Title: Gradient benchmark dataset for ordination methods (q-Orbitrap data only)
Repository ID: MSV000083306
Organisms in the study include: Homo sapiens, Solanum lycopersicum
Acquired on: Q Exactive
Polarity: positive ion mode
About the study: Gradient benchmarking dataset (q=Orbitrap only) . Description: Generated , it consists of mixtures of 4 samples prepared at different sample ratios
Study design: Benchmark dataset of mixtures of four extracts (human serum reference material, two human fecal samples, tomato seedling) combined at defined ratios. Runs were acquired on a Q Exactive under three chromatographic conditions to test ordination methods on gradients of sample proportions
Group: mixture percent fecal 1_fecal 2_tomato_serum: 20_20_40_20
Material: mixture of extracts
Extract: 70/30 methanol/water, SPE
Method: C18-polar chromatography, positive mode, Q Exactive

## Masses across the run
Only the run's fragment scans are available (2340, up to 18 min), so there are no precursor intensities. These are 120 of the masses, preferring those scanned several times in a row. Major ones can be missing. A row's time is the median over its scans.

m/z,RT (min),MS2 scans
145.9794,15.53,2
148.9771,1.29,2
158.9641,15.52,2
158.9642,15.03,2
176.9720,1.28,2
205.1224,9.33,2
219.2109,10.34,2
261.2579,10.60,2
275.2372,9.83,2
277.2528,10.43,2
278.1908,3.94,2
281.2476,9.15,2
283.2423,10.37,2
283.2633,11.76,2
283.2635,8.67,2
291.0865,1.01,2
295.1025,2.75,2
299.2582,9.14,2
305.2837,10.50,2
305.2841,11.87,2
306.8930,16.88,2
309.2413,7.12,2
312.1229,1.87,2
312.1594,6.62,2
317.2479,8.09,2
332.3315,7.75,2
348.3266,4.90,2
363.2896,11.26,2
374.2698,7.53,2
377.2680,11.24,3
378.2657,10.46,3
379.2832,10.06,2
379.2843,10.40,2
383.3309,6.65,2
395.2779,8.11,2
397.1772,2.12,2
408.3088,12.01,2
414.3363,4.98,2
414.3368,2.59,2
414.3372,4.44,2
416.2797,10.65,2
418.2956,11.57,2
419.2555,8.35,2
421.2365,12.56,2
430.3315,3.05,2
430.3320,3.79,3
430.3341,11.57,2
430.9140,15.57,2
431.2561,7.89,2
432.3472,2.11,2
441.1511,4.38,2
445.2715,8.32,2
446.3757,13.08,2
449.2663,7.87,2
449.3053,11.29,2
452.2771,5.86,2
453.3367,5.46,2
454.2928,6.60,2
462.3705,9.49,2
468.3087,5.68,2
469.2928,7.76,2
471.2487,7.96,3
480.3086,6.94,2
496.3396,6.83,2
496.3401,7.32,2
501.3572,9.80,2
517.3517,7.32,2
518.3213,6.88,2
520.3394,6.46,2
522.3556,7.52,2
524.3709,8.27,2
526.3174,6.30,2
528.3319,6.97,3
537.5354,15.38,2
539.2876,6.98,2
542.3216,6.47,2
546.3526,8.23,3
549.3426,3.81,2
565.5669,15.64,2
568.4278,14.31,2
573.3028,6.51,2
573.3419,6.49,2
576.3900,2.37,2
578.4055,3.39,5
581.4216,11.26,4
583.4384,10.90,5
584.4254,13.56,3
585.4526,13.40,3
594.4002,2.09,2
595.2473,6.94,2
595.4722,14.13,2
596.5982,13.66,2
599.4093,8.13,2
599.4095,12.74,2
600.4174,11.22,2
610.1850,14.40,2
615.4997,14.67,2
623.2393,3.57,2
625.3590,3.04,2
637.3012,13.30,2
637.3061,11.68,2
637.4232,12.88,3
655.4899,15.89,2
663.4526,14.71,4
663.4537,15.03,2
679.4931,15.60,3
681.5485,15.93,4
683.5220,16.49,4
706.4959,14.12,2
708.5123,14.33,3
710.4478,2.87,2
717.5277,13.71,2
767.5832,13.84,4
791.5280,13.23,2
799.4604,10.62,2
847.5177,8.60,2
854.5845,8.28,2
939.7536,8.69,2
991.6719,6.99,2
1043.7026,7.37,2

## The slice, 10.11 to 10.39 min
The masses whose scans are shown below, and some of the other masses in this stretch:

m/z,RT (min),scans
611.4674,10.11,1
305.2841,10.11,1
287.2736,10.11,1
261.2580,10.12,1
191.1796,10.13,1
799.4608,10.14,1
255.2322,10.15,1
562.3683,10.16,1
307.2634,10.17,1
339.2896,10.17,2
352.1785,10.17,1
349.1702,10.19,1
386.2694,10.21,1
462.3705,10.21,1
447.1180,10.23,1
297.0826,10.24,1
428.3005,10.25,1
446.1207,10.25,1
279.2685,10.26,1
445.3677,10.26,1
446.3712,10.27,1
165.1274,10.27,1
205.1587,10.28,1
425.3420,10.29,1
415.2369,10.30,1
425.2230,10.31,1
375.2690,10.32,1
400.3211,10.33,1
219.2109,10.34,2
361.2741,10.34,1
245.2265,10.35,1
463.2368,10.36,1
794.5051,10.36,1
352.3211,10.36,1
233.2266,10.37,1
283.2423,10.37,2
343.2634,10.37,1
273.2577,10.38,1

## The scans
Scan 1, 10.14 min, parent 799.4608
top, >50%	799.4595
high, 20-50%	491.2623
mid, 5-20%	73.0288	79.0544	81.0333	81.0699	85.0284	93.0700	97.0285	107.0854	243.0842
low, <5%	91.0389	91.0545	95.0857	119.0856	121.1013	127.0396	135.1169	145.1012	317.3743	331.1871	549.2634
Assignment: Ion C43H68NaO12+, likely [M+Na]+ of C43H68O12; structure open. This ion alone may not settle the call. Confidence 0.81.
Peak assignments:
  m/z 73.0288 C3H5O2+
  m/z 79.0544 C6H7+
  m/z 81.0333 C5H5O+
  m/z 81.0699 C6H9+
  m/z 85.0284 C4H5O2+
  m/z 91.0389 C3H7O3+
  m/z 91.0545 C7H7+
  m/z 93.0700 C7H9+
  m/z 95.0857 C7H11+
  m/z 97.0285 C5H5O2+
  m/z 107.0854 C8H11+
  m/z 119.0856 C9H11+
  m/z 127.0396 C6H7O3+
  m/z 145.1012 C11H13+
  m/z 243.0842 C9H16NaO6+
  m/z 331.1871 C18H28NaO4+
  m/z 799.4595 C43H68NaO12+ (precursor)

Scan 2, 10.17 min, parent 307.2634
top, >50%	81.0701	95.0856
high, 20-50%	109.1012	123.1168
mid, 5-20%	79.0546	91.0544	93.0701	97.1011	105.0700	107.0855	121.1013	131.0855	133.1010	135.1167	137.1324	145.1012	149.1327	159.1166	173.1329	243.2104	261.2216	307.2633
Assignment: Ion C20H35O2+, likely [M+H]+ of C20H34O2; structure open. Confidence 0.97. Likely class: Fatty Acyls.
Peak assignments:
  m/z 79.0546 C6H7+
  m/z 81.0701 C6H9+
  m/z 91.0544 C7H7+
  m/z 93.0701 C7H9+
  m/z 95.0856 C7H11+
  m/z 97.1011 C7H13+
  m/z 105.0700 C8H9+
  m/z 107.0855 C8H11+
  m/z 109.1012 C8H13+
  m/z 123.1168 C9H15+
  m/z 131.0855 C10H11+
  m/z 133.1010 C10H13+
  m/z 137.1324 C10H17+
  m/z 145.1012 C11H13+
  m/z 149.1327 C11H17+
  m/z 159.1166 C12H15+
  m/z 243.2104 C18H27+
  m/z 261.2216 C18H29O+
  m/z 307.2633 C20H35O2+ (precursor)

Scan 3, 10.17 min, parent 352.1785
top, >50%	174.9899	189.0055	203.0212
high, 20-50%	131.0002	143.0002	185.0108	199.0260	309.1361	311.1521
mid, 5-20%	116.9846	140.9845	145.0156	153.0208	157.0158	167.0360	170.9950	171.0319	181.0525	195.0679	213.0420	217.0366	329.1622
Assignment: Likely metal adduct ion. Confidence 0.76.

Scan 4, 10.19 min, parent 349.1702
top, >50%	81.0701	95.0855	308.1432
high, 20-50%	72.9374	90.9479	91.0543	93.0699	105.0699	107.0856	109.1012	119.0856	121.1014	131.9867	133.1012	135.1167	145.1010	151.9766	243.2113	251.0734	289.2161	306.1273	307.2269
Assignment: Likely iron adduct ion: FeC18H31NO2+. A better scan would help confirm this. Confidence 0.83.

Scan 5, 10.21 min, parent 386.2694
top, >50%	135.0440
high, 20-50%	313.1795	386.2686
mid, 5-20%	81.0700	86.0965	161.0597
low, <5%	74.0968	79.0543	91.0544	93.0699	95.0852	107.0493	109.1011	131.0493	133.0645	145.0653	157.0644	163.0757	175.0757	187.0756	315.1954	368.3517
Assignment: Tentatively CC(C)CNC(=O)C=CCCCCCCCCC=Cc1ccc2c(c1)OCO2 or a related isomer (C24H35NO3, [M+H]+). Confidence 0.53. Likely class: Benzodioxoles.
Peak assignments:
  m/z 81.0700 C6H9+
  m/z 86.0965 C5H12N+
  m/z 95.0852 C7H11+
  m/z 131.0493 C9H7O+
  m/z 135.0440 C8H7O2+
  m/z 161.0597 C10H9O2+
  m/z 175.0757 C11H11O2+
  m/z 313.1795 C20H25O3+
  m/z 386.2686 C24H36NO3+ (precursor)
Chance of each structure for C24H35NO3 [M+H]+:
  CC(C)CNC(=O)C=CCCCCCCCCC=Cc1ccc2c(c1)OCO2: 33%
  other: 67%

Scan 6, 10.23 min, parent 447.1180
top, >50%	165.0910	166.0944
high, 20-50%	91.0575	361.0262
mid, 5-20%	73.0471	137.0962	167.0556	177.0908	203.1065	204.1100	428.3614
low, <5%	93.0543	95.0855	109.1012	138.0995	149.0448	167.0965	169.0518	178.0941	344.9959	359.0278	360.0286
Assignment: Tentative formulas, best first: C16H23N4O9S+ 0.36. Small ions: 165.0910 C10H13O2+, 137.0962 C9H13O+.

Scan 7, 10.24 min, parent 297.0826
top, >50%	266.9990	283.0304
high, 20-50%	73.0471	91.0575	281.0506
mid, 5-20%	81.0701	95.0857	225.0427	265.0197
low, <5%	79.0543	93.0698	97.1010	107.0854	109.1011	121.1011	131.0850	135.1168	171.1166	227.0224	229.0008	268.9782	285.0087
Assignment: Likely iron adduct ion: FeC10H25O4S+. Confidence 0.68.

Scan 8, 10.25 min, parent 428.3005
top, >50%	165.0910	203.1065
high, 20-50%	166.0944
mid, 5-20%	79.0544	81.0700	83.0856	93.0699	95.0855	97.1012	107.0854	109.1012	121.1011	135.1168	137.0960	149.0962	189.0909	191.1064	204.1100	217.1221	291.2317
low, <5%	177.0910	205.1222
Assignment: Best ion formula, uncertain: C23H42NO6+. Confidence 0.74.
Peak assignments:
  m/z 79.0544 C6H7+
  m/z 81.0700 C6H9+
  m/z 83.0856 C6H11+
  m/z 93.0699 C7H9+
  m/z 95.0855 C7H11+
  m/z 97.1012 C7H13+
  m/z 107.0854 C8H11+
  m/z 109.1012 C8H13+
  m/z 137.0960 C9H13O+
  m/z 149.0962 C10H13O+
  m/z 165.0910 C10H13O2+
  m/z 177.0910 C11H13O2+
  m/z 189.0909 C12H13O2+
  m/z 191.1064 C12H15O2+
  m/z 203.1065 C13H15O2+
  m/z 205.1222 C13H17O2+
  m/z 217.1221 C14H17O2+
  m/z 291.2317 C19H31O2+

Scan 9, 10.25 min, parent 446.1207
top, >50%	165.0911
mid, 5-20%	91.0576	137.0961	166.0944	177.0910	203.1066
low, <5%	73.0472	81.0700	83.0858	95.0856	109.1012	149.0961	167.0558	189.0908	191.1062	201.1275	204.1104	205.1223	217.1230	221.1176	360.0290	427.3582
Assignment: Tentative formulas, best first: C21H24N3O4S2+ 0.76. If right, neutral C21H23N3O4S2, [M+H]+. Under C21H24N3O4S2+: fragment formulas: 203.1066 C13H15O2+, 177.0910 C11H13O2+, 165.0911 C10H13O2+, 137.0961 C9H13O+, 91.0576 C4H11S+.

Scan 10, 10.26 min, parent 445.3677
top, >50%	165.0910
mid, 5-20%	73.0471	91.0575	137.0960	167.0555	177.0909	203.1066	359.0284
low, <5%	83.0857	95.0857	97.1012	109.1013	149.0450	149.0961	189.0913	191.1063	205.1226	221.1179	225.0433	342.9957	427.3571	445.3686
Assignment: Best ion formula, uncertain: C29H49O3+. Confidence 0.62. Likely class: Prenol lipids.
Peak assignments:
  m/z 137.0960 C9H13O+
  m/z 149.0961 C10H13O+
  m/z 165.0910 C10H13O2+
  m/z 177.0909 C11H13O2+
  m/z 203.1066 C13H15O2+
  m/z 445.3686 C29H49O3+ (precursor)

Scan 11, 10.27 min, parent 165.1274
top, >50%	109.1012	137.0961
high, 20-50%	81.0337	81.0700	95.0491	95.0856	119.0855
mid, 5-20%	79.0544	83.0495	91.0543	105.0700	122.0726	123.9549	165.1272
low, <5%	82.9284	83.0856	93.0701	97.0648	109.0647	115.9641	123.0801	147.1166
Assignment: Composition C11H17O+; not identified further. Confidence 1.00.
Peak assignments:
  m/z 79.0544 C6H7+
  m/z 81.0337 C5H5O+
  m/z 81.0700 C6H9+
  m/z 83.0495 C5H7O+
  m/z 91.0543 C7H7+
  m/z 93.0701 C7H9+
  m/z 95.0491 C6H7O+
  m/z 95.0856 C7H11+
  m/z 105.0700 C8H9+
  m/z 109.0647 C7H9O+
  m/z 109.1012 C8H13+
  m/z 119.0855 C9H11+
  m/z 122.0726 C8H10O+•
  m/z 137.0961 C9H13O+
  m/z 165.1272 C11H17O+ (precursor)

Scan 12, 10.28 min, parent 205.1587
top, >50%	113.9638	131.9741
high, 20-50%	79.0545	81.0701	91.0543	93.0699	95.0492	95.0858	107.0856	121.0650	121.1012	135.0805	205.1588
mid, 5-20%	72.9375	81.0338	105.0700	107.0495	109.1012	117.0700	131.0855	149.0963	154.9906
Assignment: Composition C14H21O+; not identified further. Confidence 0.99.
Peak assignments:
  m/z 79.0545 C6H7+
  m/z 81.0338 C5H5O+
  m/z 81.0701 C6H9+
  m/z 91.0543 C7H7+
  m/z 93.0699 C7H9+
  m/z 95.0492 C6H7O+
  m/z 95.0858 C7H11+
  m/z 105.0700 C8H9+
  m/z 107.0495 C7H7O+
  m/z 107.0856 C8H11+
  m/z 109.1012 C8H13+
  m/z 117.0700 C9H9+
  m/z 121.0650 C8H9O+
  m/z 131.0855 C10H11+
  m/z 135.0805 C9H11O+
  m/z 149.0963 C10H13O+
  m/z 205.1588 C14H21O+ (precursor)

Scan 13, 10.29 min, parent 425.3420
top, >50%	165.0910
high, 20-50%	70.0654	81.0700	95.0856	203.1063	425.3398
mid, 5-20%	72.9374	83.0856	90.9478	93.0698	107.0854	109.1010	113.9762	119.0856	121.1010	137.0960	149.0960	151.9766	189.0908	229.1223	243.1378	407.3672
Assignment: Small ions: 149.0960 C10H13O+, 137.0960 C9H13O+, 119.0856 C9H11+, 109.1010 C8H13+, 107.0854 C8H11+, 95.0856 C7H11+, 93.0698 C7H9+, 83.0856 C6H11+, 81.0700 C6H9+, 70.0654 C4H8N+. Often a marker: 70.0654 (proline immonium); isomers are possible.

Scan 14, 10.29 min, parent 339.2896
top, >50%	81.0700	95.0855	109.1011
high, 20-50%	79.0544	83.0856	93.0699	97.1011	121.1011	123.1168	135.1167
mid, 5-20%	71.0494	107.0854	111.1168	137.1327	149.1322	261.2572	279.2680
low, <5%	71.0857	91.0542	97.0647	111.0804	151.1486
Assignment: Ion C21H39O3+, likely [M+H-H2O]+ of C21H40O4; structure open. Confidence 0.95. Likely class: Glycerolipids.
Peak assignments:
  m/z 71.0494 C4H7O+
  m/z 79.0544 C6H7+
  m/z 81.0700 C6H9+
  m/z 83.0856 C6H11+
  m/z 93.0699 C7H9+
  m/z 95.0855 C7H11+
  m/z 97.1011 C7H13+
  m/z 107.0854 C8H11+
  m/z 109.1011 C8H13+
  m/z 111.1168 C8H15+
  m/z 123.1168 C9H15+
  m/z 137.1327 C10H17+
  m/z 149.1322 C11H17+
  m/z 261.2572 C19H33+
  m/z 279.2680 C19H35O+

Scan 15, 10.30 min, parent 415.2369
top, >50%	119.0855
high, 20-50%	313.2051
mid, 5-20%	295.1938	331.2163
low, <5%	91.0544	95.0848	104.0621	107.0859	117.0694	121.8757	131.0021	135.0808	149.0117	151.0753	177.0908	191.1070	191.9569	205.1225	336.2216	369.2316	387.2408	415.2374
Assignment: Tentative formulas, best first: C19H35N4O4S+ 0.09. Small ions: 119.0855 C9H11+.

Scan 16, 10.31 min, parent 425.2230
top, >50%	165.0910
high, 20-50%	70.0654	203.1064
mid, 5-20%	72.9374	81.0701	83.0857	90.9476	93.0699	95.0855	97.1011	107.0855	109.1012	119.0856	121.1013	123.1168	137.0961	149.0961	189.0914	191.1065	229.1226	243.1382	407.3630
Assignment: Tentative formulas, best first: C28H29N2O2+ 0.41. Small ions: 149.0961 C10H13O+, 137.0961 C9H13O+, 123.1168 C9H15+, 119.0856 C9H11+, 109.1012 C8H13+, 107.0855 C8H11+, 97.1011 C7H13+, 95.0855 C7H11+, 93.0699 C7H9+, 83.0857 C6H11+, 81.0701 C6H9+, 70.0654 C4H8N+. Often a marker: 70.0654 (proline immonium); isomers are possible.

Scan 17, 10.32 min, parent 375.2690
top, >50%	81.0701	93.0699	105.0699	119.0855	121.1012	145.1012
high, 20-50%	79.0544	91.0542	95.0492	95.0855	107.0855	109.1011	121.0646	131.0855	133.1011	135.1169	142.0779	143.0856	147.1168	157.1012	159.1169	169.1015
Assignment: Best ion formula, uncertain: C27H35O+. Confidence 0.74.
Peak assignments:
  m/z 79.0544 C6H7+
  m/z 81.0701 C6H9+
  m/z 91.0542 C7H7+
  m/z 93.0699 C7H9+
  m/z 95.0492 C6H7O+
  m/z 95.0855 C7H11+
  m/z 105.0699 C8H9+
  m/z 107.0855 C8H11+
  m/z 109.1011 C8H13+
  m/z 119.0855 C9H11+
  m/z 121.0646 C8H9O+
  m/z 131.0855 C10H11+
  m/z 133.1011 C10H13+
  m/z 142.0779 C11H10+•
  m/z 143.0856 C11H11+
  m/z 145.1012 C11H13+
  m/z 147.1168 C11H15+
  m/z 157.1012 C12H13+
  m/z 159.1169 C12H15+
  m/z 169.1015 C13H13+
Chance of each structure:
  3-hydroxy-10'-apo-alpha-carotenal, CC(C=CC=O)=CC=CC=C(C)C=CC=C(C)C=CC1C(C)=CC(O)CC1(C)C as [M+H-H2O]+: 13%
  CC(C=CC=O)=CC=CC=C(C)C=CC=C(C)C=CC1C(C)=CC=CC1(C)C as [M+H]+ (in silico): 9%
  other: 78%

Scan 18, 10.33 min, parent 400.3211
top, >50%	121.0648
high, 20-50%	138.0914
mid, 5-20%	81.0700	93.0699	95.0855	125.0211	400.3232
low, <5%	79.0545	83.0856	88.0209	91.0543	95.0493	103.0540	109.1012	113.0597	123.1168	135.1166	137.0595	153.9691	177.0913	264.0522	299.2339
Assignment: Ion C26H42NO2+, likely [M+H]+ of C26H41NO2; structure open. Confidence 0.77. Likely class: Phenols.
Peak assignments:
  m/z 81.0700 C6H9+
  m/z 93.0699 C7H9+
  m/z 95.0855 C7H11+
  m/z 109.1012 C8H13+
  m/z 121.0648 C8H9O+
  m/z 138.0914 C8H12NO+
  m/z 400.3232 C26H42NO2+ (precursor)

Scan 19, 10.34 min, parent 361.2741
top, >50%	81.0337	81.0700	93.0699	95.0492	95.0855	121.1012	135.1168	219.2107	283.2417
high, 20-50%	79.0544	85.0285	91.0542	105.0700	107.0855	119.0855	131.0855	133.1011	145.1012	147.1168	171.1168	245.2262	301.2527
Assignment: Composition C23H37O3+; not identified further. Confidence 1.00.
Peak assignments:
  m/z 79.0544 C6H7+
  m/z 81.0337 C5H5O+
  m/z 81.0700 C6H9+
  m/z 85.0285 C4H5O2+
  m/z 91.0542 C7H7+
  m/z 93.0699 C7H9+
  m/z 95.0492 C6H7O+
  m/z 95.0855 C7H11+
  m/z 105.0700 C8H9+
  m/z 107.0855 C8H11+
  m/z 119.0855 C9H11+
  m/z 131.0855 C10H11+
  m/z 133.1011 C10H13+
  m/z 145.1012 C11H13+
  m/z 147.1168 C11H15+
  m/z 171.1168 C13H15+
  m/z 219.2107 C16H27+
  m/z 245.2262 C18H29+
  m/z 283.2417 C21H31+
  m/z 301.2527 C21H33O+

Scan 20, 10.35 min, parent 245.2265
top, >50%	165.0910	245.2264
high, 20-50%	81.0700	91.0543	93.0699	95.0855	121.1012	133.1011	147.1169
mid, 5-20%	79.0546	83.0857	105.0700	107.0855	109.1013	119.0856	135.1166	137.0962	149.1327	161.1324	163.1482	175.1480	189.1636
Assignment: Composition C18H29+; not identified further. Confidence 1.00.
Peak assignments:
  m/z 79.0546 C6H7+
  m/z 81.0700 C6H9+
  m/z 83.0857 C6H11+
  m/z 91.0543 C7H7+
  m/z 93.0699 C7H9+
  m/z 95.0855 C7H11+
  m/z 105.0700 C8H9+
  m/z 107.0855 C8H11+
  m/z 109.1013 C8H13+
  m/z 119.0856 C9H11+
  m/z 133.1011 C10H13+
  m/z 147.1169 C11H15+
  m/z 149.1327 C11H17+
  m/z 161.1324 C12H17+
  m/z 163.1482 C12H19+
  m/z 175.1480 C13H19+
  m/z 189.1636 C14H21+
  m/z 245.2264 C18H29+ (precursor)

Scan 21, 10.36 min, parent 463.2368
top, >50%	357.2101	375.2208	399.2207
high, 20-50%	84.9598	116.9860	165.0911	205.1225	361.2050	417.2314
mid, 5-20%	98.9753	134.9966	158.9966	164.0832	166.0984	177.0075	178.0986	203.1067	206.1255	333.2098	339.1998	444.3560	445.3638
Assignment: Tentative formulas, best first: C23H35N4O4S+ 0.15. Precursor loses CH2O2 to 417.2314, CH2O2 + H2O to 399.2207. Small ions: 165.0911 C10H13O2+.

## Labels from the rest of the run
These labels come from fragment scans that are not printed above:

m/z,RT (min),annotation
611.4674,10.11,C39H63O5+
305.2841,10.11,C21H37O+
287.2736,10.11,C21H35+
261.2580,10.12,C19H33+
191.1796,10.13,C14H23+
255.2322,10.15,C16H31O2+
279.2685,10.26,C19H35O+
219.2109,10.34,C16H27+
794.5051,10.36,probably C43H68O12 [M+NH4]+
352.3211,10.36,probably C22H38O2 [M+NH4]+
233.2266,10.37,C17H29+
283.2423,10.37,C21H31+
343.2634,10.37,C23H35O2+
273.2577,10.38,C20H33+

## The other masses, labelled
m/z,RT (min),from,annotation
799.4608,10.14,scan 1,probably C43H68O12 [M+Na]+
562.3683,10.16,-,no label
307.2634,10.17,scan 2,probably C20H34O2 [M+H]+
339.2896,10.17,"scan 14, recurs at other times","probably C21H40O4 [M+H-H2O]+ (perhaps background, or a peak's tail)"
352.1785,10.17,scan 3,probably a metal adduct ion
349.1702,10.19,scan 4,probably an iron adduct ion
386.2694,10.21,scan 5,"tentatively CC(C)CNC(=O)C=CCCCCCCCCC=Cc1ccc2c(c1)OCO2 or an isomer, C24H35NO3 [M+H]+"
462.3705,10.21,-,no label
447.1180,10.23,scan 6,no label
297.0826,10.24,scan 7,probably an iron adduct ion
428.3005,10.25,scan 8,tentatively C23H42NO6+
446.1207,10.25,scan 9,no label
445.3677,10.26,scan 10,tentatively C29H49O3+
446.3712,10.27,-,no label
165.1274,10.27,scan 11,C11H17O+
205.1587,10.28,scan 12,C14H21O+
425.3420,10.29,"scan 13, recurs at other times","no label (perhaps background, or a peak's tail)"
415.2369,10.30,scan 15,no label
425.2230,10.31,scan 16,no label
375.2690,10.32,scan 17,tentatively C27H35O+
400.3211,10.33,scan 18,probably C26H41NO2 [M+H]+
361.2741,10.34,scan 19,C23H37O3+
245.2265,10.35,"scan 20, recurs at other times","C18H29+ (perhaps background, or a peak's tail)"
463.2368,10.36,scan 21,no label